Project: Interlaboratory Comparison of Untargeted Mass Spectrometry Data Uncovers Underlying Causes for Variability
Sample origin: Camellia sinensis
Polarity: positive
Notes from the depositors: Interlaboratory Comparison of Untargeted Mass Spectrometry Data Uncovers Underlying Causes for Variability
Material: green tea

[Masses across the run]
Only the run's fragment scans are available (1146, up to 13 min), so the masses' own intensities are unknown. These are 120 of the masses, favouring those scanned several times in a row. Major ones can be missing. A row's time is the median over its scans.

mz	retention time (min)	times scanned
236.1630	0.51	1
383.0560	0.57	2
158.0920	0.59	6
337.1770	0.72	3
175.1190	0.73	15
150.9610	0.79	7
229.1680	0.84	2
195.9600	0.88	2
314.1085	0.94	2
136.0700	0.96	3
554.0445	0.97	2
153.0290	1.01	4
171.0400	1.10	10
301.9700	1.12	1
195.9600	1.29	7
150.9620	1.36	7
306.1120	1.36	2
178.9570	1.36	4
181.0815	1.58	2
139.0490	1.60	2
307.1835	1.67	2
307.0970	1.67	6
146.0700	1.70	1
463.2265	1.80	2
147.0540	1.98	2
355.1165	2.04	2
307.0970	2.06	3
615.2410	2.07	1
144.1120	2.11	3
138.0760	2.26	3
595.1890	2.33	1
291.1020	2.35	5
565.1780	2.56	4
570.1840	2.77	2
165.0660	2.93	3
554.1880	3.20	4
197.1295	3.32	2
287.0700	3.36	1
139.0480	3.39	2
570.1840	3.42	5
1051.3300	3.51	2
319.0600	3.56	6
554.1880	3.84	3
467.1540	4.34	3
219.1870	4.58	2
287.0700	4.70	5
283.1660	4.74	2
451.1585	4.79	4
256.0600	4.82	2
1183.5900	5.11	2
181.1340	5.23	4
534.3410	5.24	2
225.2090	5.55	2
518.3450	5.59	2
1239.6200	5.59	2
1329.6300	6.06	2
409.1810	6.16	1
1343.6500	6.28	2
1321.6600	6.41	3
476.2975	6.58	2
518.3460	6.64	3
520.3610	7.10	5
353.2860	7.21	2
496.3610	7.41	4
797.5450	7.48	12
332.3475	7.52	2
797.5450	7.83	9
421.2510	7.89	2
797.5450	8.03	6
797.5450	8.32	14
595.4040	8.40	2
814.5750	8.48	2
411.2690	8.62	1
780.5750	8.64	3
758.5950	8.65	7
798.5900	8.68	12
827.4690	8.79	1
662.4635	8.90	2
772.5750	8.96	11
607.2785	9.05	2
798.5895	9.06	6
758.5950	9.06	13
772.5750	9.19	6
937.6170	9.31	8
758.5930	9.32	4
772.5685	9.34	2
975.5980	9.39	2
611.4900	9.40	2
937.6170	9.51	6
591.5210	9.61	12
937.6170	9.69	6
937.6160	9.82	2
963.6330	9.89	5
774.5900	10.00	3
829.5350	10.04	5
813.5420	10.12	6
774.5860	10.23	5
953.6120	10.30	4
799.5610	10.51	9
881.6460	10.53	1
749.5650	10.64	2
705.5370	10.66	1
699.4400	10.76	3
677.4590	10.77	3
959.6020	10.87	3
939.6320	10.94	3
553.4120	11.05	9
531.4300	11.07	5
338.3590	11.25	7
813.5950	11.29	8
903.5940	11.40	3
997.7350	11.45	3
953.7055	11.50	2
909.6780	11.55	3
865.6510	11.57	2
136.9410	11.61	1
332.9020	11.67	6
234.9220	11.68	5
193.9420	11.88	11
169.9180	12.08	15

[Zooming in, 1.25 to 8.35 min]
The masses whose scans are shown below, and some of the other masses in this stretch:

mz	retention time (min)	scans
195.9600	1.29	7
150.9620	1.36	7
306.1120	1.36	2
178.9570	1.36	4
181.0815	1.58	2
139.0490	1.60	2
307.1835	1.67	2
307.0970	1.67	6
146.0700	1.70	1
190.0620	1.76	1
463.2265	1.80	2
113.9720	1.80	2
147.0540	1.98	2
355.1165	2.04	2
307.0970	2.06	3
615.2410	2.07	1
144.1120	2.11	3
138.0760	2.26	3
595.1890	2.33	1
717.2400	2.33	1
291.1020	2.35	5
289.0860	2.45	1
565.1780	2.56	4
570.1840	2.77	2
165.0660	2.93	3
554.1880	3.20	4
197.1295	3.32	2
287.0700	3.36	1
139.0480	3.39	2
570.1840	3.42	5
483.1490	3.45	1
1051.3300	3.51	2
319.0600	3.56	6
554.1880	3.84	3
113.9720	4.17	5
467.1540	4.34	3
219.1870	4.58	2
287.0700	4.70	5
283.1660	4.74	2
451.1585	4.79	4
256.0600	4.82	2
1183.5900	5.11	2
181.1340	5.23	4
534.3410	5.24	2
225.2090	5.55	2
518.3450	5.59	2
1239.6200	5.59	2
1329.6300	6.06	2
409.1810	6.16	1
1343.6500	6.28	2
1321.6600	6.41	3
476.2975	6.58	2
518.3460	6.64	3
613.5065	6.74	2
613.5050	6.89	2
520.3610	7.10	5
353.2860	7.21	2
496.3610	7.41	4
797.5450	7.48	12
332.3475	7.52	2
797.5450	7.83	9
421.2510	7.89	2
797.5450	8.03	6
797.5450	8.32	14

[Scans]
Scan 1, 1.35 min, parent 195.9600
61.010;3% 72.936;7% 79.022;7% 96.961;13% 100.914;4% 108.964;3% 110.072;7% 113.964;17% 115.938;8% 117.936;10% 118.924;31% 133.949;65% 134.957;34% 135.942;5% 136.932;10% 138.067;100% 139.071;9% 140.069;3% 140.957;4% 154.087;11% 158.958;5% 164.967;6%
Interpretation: Reads as inorganic or metal-containing ion.

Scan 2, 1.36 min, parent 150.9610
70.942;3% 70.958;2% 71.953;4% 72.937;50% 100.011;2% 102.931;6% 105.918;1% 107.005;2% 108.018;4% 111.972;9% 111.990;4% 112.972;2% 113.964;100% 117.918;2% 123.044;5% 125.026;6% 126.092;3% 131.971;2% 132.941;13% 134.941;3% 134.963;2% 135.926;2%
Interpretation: Reads as inorganic or metal-containing ion.

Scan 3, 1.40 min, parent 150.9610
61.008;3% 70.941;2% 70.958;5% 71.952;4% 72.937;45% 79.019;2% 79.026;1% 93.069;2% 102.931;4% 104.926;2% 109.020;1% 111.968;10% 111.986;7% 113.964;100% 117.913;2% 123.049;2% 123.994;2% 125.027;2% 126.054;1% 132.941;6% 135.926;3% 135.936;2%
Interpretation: Reads as inorganic or metal-containing ion.

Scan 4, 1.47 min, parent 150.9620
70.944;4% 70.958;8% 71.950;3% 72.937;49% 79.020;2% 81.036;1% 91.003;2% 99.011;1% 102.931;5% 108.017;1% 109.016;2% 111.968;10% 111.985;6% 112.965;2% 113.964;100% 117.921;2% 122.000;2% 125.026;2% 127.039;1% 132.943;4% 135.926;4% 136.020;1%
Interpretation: Reads as inorganic or metal-containing ion.

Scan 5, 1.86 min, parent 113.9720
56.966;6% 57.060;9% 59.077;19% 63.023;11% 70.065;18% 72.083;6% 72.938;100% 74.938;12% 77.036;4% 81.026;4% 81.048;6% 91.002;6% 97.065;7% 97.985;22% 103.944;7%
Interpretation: Reads as inorganic or metal-containing ion. This scan alone may not settle the call.

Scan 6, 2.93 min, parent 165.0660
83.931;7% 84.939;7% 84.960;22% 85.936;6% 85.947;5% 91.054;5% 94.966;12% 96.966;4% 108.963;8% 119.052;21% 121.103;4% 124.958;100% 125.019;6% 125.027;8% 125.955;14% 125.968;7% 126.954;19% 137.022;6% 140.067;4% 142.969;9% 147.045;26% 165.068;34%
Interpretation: Reads as inorganic or metal-containing ion. This scan alone may not settle the call.

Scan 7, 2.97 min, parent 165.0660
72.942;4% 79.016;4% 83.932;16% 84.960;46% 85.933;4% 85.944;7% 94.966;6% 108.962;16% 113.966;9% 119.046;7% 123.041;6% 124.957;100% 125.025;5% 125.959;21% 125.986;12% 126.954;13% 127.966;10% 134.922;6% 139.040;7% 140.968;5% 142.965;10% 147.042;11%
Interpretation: Reads as inorganic or metal-containing ion. This scan alone may not settle the call.

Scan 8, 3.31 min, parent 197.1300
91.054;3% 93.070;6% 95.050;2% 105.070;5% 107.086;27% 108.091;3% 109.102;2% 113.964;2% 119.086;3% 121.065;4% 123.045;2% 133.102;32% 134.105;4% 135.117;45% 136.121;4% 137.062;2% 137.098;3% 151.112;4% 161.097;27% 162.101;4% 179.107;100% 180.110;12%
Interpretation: Best ion formula, uncertain: C10H17N2O2+.

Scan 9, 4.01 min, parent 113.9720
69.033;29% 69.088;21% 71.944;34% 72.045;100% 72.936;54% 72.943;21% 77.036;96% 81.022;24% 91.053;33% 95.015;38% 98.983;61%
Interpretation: Reads as inorganic or metal-containing ion. This scan alone may not settle the call.

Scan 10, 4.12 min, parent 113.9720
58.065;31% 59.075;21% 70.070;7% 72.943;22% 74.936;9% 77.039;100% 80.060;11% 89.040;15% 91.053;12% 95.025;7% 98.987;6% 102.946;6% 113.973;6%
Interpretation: Reads as inorganic or metal-containing ion. This scan alone may not settle the call.

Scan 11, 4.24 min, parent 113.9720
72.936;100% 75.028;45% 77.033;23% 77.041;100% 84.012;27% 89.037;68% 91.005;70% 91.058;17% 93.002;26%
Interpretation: Reads as inorganic or metal-containing ion. This scan alone may not settle the call.

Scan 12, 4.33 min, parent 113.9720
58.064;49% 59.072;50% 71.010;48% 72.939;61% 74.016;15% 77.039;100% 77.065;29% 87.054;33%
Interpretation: Reads as inorganic or metal-containing ion. This scan alone may not settle the call.

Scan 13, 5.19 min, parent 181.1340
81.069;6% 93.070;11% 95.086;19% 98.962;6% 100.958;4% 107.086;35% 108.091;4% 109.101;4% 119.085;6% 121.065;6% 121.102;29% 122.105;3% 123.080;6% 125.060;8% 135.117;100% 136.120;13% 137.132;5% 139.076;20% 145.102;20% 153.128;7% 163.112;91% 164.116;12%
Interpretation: Best ion formula, uncertain: C10H17N2O+. This ion alone may not settle the call.

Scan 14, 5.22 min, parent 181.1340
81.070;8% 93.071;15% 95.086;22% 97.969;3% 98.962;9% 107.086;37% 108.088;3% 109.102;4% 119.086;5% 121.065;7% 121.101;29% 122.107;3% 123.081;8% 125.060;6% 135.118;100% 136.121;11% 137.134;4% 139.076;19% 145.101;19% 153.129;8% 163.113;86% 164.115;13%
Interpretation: Best ion formula, uncertain: C10H17N2O+. This ion alone may not settle the call.

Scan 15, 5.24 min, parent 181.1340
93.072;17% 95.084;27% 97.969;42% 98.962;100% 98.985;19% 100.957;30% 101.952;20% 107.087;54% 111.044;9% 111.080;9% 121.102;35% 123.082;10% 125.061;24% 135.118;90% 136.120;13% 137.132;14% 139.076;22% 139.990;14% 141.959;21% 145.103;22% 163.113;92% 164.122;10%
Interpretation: Best ion formula, uncertain: C10H17N2O+. This ion alone may not settle the call.

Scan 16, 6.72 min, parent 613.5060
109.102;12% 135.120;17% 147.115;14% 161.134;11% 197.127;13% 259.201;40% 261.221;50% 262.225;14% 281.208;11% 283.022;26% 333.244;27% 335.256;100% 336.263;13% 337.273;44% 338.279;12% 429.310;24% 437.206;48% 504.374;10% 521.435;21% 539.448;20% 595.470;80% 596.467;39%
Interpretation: Best ion formula, uncertain: C36H69O7+. This scan alone may not settle the call.

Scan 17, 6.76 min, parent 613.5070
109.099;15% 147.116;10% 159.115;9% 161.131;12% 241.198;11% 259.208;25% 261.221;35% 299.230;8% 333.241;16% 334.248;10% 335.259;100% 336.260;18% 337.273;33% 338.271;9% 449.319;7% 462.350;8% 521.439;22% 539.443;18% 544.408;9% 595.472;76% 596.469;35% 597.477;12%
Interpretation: Best ion formula, uncertain: C36H69O7+.
Peaks:
  147.116 C11H15+
  159.115 C12H15+
  259.208 C18H27O+
  261.221 C18H29O+
  333.241 C21H33O3+
  335.259 C21H35O3+
  337.273 C21H37O3+
  521.439 C29H61O7+

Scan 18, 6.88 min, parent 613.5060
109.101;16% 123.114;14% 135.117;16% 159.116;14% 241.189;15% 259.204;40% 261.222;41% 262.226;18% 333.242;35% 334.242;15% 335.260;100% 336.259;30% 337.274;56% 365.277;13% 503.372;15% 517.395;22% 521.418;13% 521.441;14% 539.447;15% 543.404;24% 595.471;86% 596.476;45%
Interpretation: Best ion formula, uncertain: C36H69O7+. This scan alone may not settle the call.

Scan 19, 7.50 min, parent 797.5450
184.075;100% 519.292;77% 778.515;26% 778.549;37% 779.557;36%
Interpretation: Best ion formula, uncertain: C43H78N2O9P+.

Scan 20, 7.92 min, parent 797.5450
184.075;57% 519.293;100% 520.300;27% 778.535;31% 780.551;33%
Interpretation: Best ion formula, uncertain: C41H79N2NaO9P+. This ion alone may not settle the call.

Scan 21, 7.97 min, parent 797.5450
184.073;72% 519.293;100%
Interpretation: Best ion formula, uncertain: C41H79N2NaO9P+. This ion alone may not settle the call.

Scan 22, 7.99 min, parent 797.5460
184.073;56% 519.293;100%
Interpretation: Best ion formula, uncertain: C41H79N2NaO9P+. This ion alone may not settle the call.

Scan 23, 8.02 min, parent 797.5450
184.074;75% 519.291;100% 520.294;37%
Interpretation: Best ion formula, uncertain: C41H79N2NaO9P+. This ion alone may not settle the call.

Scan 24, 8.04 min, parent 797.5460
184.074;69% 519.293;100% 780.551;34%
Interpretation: Best ion formula, uncertain: C41H79N2NaO9P+. This ion alone may not settle the call.

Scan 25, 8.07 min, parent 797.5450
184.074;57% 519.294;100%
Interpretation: Best ion formula, uncertain: C41H79N2NaO9P+. This ion alone may not settle the call.

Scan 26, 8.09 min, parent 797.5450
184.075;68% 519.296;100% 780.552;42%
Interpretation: Best ion formula, uncertain: C41H79N2NaO9P+. This ion alone may not settle the call.

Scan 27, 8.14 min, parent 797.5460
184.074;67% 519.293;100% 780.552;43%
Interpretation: Best ion formula, uncertain: C41H79N2NaO9P+. This ion alone may not settle the call.

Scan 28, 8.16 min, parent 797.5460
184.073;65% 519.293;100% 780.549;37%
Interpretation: Best ion formula, uncertain: C41H79N2NaO9P+. This ion alone may not settle the call.

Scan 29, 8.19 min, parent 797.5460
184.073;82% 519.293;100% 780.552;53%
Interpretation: Best ion formula, uncertain: C41H79N2NaO9P+. This ion alone may not settle the call.

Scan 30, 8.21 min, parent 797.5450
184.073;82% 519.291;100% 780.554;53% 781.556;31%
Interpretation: Best ion formula, uncertain: C41H79N2NaO9P+. This ion alone may not settle the call.

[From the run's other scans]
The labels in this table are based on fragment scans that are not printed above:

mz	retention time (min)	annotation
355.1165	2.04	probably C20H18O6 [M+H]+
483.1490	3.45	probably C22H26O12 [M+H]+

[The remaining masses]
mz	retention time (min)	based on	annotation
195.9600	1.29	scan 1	probably an inorganic or metal-containing ion
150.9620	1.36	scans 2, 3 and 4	probably an inorganic or metal-containing ion
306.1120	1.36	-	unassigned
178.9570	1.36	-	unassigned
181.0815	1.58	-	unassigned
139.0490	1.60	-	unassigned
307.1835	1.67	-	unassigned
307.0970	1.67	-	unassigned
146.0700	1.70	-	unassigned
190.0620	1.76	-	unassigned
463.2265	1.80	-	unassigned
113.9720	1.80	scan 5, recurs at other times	probably an inorganic or metal-containing ion (perhaps background, or a peak's tail)
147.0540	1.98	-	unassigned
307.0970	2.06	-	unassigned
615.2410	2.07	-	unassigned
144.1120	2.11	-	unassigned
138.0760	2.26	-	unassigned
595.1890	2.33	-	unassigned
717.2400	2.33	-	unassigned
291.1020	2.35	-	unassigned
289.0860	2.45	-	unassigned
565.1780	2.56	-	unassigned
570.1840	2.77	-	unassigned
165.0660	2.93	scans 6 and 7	probably an inorganic or metal-containing ion
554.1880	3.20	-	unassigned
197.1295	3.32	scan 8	tentatively C10H17N2O2+
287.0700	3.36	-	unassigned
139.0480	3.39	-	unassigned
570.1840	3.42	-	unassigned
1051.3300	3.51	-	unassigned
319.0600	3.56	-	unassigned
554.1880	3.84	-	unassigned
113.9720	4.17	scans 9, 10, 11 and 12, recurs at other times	probably an inorganic or metal-containing ion (perhaps background, or a peak's tail)
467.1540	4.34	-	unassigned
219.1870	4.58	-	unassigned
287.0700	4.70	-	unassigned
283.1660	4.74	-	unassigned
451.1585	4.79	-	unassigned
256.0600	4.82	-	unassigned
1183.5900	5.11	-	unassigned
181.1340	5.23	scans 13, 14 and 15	tentatively C10H17N2O+
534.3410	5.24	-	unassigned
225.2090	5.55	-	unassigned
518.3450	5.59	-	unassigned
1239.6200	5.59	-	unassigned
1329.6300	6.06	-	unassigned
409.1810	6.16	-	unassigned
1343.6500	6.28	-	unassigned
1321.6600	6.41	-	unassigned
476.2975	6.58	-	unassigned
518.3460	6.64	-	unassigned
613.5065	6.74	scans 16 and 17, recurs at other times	tentatively C36H69O7+ (perhaps background, or a peak's tail)
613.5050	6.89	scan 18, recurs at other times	tentatively C36H69O7+ (perhaps background, or a peak's tail)
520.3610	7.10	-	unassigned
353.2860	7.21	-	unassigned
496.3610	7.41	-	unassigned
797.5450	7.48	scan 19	tentatively C43H78N2O9P+
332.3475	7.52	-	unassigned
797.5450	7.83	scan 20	tentatively C41H79N2NaO9P+
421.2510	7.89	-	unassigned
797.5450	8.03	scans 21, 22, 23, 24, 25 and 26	tentatively C41H79N2NaO9P+
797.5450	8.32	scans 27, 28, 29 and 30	tentatively C41H79N2NaO9P+